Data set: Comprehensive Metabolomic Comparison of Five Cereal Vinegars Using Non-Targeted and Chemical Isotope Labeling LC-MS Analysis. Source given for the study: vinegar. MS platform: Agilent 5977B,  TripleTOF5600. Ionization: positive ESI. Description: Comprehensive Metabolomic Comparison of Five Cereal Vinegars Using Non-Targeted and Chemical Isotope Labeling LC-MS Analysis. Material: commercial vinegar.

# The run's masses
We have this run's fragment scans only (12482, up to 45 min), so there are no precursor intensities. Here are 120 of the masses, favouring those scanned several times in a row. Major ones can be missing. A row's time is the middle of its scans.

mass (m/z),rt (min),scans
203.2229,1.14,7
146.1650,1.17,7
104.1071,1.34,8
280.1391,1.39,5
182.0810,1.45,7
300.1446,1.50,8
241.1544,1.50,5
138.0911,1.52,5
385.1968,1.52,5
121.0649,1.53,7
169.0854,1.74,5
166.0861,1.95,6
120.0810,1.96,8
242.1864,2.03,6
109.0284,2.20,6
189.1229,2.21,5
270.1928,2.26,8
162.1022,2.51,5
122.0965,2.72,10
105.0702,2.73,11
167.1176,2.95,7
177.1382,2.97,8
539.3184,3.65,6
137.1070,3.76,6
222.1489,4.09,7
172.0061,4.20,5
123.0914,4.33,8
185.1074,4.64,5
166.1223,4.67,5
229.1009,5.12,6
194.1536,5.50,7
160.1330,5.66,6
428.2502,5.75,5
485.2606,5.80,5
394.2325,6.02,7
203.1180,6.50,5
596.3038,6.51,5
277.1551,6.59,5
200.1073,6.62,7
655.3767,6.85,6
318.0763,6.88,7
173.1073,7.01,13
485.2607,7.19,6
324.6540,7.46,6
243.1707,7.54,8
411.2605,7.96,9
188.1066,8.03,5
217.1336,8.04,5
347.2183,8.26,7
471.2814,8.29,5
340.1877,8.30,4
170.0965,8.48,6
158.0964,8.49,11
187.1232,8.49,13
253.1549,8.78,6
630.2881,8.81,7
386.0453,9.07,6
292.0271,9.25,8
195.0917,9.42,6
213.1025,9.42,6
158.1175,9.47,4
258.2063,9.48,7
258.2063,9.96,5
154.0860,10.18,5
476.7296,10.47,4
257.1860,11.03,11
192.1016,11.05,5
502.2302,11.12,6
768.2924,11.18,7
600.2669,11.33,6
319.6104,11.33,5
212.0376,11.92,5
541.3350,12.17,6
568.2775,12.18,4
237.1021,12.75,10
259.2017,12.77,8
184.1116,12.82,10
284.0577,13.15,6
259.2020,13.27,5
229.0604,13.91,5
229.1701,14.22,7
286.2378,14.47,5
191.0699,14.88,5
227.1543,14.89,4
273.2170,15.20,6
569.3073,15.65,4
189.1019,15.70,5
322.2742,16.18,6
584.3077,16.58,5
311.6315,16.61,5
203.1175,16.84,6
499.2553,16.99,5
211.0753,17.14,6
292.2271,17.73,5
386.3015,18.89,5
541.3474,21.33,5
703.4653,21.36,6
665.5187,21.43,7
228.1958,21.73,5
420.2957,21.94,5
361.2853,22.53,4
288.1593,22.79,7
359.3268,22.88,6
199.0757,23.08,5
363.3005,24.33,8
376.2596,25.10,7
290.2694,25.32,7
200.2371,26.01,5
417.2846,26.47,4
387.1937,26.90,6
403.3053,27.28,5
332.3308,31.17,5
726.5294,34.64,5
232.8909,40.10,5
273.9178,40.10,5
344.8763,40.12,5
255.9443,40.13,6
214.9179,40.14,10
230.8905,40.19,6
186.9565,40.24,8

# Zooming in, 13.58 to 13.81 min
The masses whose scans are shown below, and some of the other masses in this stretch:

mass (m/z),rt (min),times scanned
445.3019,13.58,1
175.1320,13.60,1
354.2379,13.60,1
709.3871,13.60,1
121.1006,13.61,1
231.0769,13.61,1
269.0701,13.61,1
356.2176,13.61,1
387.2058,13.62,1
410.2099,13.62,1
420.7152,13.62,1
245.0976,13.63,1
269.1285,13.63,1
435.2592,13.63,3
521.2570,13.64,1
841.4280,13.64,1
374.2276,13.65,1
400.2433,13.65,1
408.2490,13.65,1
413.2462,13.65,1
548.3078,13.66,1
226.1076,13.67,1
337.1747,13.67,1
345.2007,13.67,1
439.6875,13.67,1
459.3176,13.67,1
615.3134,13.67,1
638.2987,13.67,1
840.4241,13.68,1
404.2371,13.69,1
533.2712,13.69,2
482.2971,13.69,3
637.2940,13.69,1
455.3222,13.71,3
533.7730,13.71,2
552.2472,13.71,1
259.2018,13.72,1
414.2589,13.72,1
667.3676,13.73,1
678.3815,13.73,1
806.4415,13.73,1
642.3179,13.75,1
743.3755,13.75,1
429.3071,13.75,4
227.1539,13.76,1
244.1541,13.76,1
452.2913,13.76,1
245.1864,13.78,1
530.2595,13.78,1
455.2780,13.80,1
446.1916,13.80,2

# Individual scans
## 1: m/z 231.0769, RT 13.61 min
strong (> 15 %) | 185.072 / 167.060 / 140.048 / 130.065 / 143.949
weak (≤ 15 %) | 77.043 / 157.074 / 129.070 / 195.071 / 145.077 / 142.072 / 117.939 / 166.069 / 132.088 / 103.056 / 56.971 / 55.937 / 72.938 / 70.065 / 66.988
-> Likely formula C12H10N2O3 ([M+H]+, ion C12H11N2O3+). (p = 0.93).
Structure candidates for C12H10N2O3 [M+H]+, most likely first:
  O=C1NC(C(=O)O)Cc2c1[nH]c1ccccc21: 0.21
  O=C1NC(C(=O)O)Cc2c[nH]c3cccc1c23: 0.17
  none of these: 0.62
Peak formulas, by exact mass:
  129.070 C10H9+
  130.065 C9H8N+
  140.048 C7H8O3+•
  145.077 C9H9N2+ loss of C3H2O3
  167.060 C11H7N2+ loss of CH2O2 + H2O
  185.072 C11H9N2O+ loss of CH2O2

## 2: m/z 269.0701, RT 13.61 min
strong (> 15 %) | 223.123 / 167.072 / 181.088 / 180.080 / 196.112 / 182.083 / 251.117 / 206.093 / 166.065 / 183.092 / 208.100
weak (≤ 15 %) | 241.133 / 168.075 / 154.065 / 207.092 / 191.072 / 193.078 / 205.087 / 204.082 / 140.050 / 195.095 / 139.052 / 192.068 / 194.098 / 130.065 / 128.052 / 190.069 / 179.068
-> Probably not a sample metabolite as such: calcium adduct ion, CaC8H20NO4Cl+. (p = 0.56)

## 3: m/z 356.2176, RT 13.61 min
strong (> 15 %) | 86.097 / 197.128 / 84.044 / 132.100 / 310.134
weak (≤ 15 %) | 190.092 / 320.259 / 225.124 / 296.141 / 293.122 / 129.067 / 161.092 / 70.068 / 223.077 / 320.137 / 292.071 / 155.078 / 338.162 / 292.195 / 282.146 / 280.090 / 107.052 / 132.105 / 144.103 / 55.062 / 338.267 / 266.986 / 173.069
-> Tentative composition C17H30N3O5+. This scan alone may not settle the call. (p = 0.76).
Peak formulas, by exact mass:
  84.044 C4H6NO+
  86.097 C5H12N+
  129.067 C5H9N2O2+
  144.103 C7H14NO2+
  161.092 C6H13N2O3+
  197.128 C10H17N2O2+
  225.124 C11H17N2O3+
  282.146 C13H20N3O4+ loss of C4H10O

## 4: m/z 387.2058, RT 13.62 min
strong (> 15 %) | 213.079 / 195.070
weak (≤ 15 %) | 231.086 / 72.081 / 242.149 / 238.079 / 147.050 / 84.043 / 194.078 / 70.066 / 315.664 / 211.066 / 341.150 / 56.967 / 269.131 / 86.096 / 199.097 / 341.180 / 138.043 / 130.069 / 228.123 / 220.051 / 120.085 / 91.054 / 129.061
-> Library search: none. No confident formula. Fragments with one fitting formula: 72.081 C4H10N+, 70.066 C4H8N+.

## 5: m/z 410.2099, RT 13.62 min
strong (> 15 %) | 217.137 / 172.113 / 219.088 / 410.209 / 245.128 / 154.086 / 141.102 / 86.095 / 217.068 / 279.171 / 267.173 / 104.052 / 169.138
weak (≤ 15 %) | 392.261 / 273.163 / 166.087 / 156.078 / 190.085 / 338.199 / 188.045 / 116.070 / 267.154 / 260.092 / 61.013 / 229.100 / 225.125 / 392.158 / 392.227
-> Likely formula C20H31N3O4S ([M+H]+, ion C20H32N3O4S+). (p = 0.74).
Structure candidates for C20H31N3O4S [M+H]+, most likely first:
  Met-Leu-Phe acetate salt, CSCCC(N)C(=O)NC(CC(C)C)C(=O)NC(Cc1ccccc1)C(=O)O: 0.29
  Leu-Met-Phe, CSCCC(NC(=O)C(N)CC(C)C)C(=O)NC(Cc1ccccc1)C(=O)O: 0.20
  Ile-Met-Phe, CCC(C)C(N)C(=O)NC(CCSC)C(=O)NC(Cc1ccccc1)C(=O)O: 0.10
  Met-Ile-Phe, CCC(C)C(NC(=O)C(N)CCSC)C(=O)NC(Cc1ccccc1)C(=O)O: 0.08
  none of these: 0.33
Peak formulas, by exact mass:
  104.052 C4H10NS+
  116.070 C5H10NO2+
  141.102 C7H13N2O+
  154.086 C8H12NO2+
  166.087 C9H12NO2+
  172.113 C12H14N+
  188.045 C9H6N3O2+
  217.068 C13H13OS+
  217.137 C10H21N2OS+
  225.125 C11H17N2O3+
  229.100 C10H17N2O2S+
  245.128 C14H17N2O2+
  260.092 C14H14NO4+
  267.154 C14H23N2OS+
  273.163 C13H25N2O2S+
  279.171 C15H23N2O3+
  410.209 precursor

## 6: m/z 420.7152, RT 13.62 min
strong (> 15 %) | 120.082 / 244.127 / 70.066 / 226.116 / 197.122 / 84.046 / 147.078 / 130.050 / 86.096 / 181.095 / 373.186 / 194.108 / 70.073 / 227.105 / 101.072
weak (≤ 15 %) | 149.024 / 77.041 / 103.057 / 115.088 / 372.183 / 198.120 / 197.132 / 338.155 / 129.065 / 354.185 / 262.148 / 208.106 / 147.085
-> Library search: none. No confident formula. Fragments with one fitting formula: 130.050 C5H8NO3+, 120.082 C8H10N+, 101.072 C4H9N2O+, 86.096 C5H12N+, 70.066 C4H8N+. Commonly read as 120.082 (phenylalanine immonium), 86.096 (leucine or isoleucine immonium), 70.066 (proline immonium), though other structures fit.

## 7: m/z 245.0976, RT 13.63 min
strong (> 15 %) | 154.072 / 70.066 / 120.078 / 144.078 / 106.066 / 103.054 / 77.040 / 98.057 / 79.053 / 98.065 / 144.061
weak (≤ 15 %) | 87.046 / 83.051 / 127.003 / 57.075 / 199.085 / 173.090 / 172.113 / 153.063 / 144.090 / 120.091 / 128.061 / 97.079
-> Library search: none. No confident formula. Fragments with one fitting formula: 172.113 C12H14N+, 106.066 C7H8N+, 103.054 C8H7+, 77.040 C6H5+, 70.066 C4H8N+. Commonly read as 70.066 (proline immonium), though other structures fit.

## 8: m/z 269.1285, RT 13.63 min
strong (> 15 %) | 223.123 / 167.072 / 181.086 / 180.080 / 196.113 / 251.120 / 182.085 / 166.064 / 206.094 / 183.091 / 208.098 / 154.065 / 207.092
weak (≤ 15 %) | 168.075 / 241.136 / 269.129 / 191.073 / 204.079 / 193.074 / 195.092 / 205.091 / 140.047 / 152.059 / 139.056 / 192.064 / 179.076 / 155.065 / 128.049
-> Likely formula C16H16N2O2 ([M+H]+, ion C16H17N2O2+). (p = 0.96).
Peak formulas, by exact mass:
  139.056 C11H7+
  154.065 C11H8N+
  167.072 C12H9N+•
  180.080 C13H10N+ loss of C3H7NO2
  182.085 C12H10N2+•
  191.073 C14H9N+•
  195.092 C13H11N2+ loss of C3H6O2
  196.113 C14H14N+ loss of C2H3NO2
  207.092 C14H11N2+ loss of C2H6O2
  223.123 C15H15N2+ loss of CH2O2
  251.120 C16H15N2O+ loss of H2O
  269.129 precursor

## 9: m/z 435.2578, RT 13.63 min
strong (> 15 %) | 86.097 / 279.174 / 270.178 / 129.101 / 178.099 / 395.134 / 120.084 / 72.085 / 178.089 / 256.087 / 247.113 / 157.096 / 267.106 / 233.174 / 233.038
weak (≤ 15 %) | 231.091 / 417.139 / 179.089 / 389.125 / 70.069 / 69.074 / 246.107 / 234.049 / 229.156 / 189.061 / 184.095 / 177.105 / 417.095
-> Tentative composition C22H35N4O5+. This scan alone may not settle the call.

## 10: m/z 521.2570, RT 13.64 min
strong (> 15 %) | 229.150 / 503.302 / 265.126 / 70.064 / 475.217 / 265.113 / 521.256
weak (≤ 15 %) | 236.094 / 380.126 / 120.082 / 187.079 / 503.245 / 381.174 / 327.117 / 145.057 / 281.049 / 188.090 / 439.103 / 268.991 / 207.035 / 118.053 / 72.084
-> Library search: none. No confident formula. Losses from the precursor: C2H6O to 475.217. Fragments with one fitting formula: 120.082 C8H10N+, 70.064 C4H8N+. Commonly read as 70.064 (proline immonium), though other structures fit.

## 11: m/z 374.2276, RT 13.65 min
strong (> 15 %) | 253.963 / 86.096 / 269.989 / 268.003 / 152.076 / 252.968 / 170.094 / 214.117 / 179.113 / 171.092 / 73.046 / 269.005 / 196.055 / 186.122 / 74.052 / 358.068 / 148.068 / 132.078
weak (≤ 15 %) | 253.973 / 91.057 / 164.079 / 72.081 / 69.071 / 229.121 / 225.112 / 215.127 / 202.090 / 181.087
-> Tentative composition C17H32N3O6+. This ion alone may not settle the call.

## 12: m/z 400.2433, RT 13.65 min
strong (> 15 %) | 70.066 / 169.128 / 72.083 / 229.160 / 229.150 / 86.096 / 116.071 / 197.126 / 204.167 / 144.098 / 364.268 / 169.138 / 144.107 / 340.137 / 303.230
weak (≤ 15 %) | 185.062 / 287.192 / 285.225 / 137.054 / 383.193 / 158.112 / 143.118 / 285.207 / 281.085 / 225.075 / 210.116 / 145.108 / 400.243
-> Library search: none. No confident formula. Losses from the precursor: HCl to 364.268. Fragments with one fitting formula: 116.071 C5H10NO2+, 86.096 C5H12N+, 70.066 C4H8N+. Commonly read as 86.096 (leucine or isoleucine immonium), 70.066 (proline immonium), though other structures fit.

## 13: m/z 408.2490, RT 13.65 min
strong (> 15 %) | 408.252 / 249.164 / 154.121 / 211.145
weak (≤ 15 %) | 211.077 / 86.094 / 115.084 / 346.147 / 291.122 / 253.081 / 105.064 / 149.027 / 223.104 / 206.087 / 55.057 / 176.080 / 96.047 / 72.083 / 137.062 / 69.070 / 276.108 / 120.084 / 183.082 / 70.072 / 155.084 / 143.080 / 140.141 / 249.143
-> Likely formula C21H33N3O5 ([M+H]+, ion C21H34N3O5+). This scan alone may not settle the call. (p = 0.76).
Peak formulas, by exact mass:
  69.070 C5H9+
  183.082 C13H11O+
  211.077 C14H11O2+
  211.145 C11H19N2O2+
  249.164 C19H21+
  253.081 C11H13N2O5+
  408.252 precursor

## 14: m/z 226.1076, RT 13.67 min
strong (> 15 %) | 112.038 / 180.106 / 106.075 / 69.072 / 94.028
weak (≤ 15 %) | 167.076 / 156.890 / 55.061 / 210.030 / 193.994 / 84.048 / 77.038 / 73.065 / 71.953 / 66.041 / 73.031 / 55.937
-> Likely formula C11H15NO4 ([M+H]+, ion C11H16NO4+). Some main peaks are unassigned, so the spectrum may be mixed.

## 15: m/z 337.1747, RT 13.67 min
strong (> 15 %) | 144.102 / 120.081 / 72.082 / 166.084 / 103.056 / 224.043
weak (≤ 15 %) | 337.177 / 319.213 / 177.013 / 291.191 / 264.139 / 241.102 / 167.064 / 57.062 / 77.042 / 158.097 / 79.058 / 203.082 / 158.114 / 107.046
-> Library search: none. No confident formula. Fragments with one fitting formula: 158.097 C11H12N+, 120.081 C8H10N+. Commonly read as 120.081 (phenylalanine immonium), though other structures fit.

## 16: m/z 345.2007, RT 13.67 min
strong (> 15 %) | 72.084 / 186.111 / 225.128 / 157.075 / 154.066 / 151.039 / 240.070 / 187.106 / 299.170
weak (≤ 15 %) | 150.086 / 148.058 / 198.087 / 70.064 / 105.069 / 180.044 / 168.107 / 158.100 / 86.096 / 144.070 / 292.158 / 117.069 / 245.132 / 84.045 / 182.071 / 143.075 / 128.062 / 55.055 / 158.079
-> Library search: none. No confident formula. Fragments with one fitting formula: 86.096 C5H12N+, 84.045 C4H6NO+, 70.064 C4H8N+, 55.055 C4H7+.

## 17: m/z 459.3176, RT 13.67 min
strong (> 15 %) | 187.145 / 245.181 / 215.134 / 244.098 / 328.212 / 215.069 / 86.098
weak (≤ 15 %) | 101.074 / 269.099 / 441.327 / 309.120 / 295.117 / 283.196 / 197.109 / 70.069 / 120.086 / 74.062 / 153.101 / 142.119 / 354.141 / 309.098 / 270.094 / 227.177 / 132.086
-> Tentative composition C22H43N4O6+. (p = 0.80).
Peak formulas, by exact mass:
  187.145 C9H19N2O2+
  215.069 C11H9N3O2+•
  244.098 C14H14NO3+
  328.212 C17H30NO5+

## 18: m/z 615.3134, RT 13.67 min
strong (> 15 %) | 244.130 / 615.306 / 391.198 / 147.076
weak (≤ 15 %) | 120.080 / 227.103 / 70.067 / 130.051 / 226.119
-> Likely formula C30H42N6O8 ([M+H]+, ion C30H43N6O8+). (p = 0.97).
Structure candidates for C30H42N6O8 [M+H]+, most likely first:
  CCC(C)C(NC(=O)C1CCC(=O)N1)C(=O)NC(Cc1ccccc1)C(=O)N1CCCC1C(=O)NC(CCC(N)=O)C(=O)O (in silico): 0.14
  none of these: 0.86
Peak formulas, by exact mass:
  120.080 C8H10N+
  130.051 C5H8NO3+
  244.130 C10H18N3O4+
  391.198 C19H27N4O5+

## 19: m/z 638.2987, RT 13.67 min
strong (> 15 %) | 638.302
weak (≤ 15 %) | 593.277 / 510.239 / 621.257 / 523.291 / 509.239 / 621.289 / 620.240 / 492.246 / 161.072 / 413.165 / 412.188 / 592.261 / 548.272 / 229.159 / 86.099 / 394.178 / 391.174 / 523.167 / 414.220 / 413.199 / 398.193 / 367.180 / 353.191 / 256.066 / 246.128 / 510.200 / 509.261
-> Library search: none. No confident formula. Losses from the precursor: CH3NO to 593.277, C6H10O4 to 492.246.

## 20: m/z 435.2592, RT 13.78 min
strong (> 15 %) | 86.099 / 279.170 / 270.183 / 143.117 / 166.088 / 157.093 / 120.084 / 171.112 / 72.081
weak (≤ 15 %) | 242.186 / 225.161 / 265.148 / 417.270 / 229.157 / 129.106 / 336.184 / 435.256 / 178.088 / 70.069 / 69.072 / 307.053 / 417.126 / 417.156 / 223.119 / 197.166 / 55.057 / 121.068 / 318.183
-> Tentative composition C22H35N4O5+. This scan alone may not settle the call.

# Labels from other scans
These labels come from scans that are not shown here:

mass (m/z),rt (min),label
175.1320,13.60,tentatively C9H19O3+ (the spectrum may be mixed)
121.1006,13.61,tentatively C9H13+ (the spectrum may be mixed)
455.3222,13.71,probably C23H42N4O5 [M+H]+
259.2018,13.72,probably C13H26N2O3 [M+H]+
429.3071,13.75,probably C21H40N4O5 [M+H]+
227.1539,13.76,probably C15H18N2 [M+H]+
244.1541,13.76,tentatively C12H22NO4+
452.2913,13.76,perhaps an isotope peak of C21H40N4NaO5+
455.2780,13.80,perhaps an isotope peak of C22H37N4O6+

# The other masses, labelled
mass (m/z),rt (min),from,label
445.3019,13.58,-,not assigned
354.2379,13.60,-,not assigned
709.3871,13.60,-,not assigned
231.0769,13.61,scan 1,probably C12H10N2O3 [M+H]+
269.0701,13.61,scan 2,probably a calcium adduct ion
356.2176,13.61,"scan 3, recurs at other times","tentatively C17H30N3O5+ (perhaps background, or a peak's tail)"
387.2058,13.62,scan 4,not assigned
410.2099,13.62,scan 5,probably C20H31N3O4S [M+H]+
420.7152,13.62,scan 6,not assigned
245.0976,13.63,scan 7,not assigned
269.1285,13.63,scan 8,probably C16H16N2O2 [M+H]+
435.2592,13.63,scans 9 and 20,tentatively C22H35N4O5+
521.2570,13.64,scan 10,not assigned
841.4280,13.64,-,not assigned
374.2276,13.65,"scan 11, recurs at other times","tentatively C17H32N3O6+ (perhaps background, or a peak's tail)"
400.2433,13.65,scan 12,not assigned
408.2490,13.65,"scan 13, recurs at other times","probably C21H33N3O5 [M+H]+ (perhaps background, or a peak's tail)"
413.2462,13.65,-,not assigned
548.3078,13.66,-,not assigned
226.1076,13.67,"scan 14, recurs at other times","probably C11H15NO4 [M+H]+ (the spectrum may be mixed) (perhaps background, or a peak's tail)"
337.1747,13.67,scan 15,not assigned
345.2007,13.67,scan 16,not assigned
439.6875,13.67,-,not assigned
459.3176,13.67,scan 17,tentatively C22H43N4O6+
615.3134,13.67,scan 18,probably C30H42N6O8 [M+H]+
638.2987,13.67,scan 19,not assigned
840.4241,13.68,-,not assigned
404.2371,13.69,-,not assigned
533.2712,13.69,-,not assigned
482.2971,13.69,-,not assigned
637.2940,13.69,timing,probably [M+Na]+ of the molecule that gives 615.3134 (C30H42N6O8)
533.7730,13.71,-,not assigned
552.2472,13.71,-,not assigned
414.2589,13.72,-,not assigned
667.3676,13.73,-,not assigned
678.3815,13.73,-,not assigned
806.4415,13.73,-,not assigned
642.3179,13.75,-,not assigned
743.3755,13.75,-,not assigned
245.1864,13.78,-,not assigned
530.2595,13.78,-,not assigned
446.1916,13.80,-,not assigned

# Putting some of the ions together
- At 13.67 min, 2 masses probably come from one molecule, C30H42N6O8: 615.3134 [M+H]+ and 637.2940 [M+Na]+.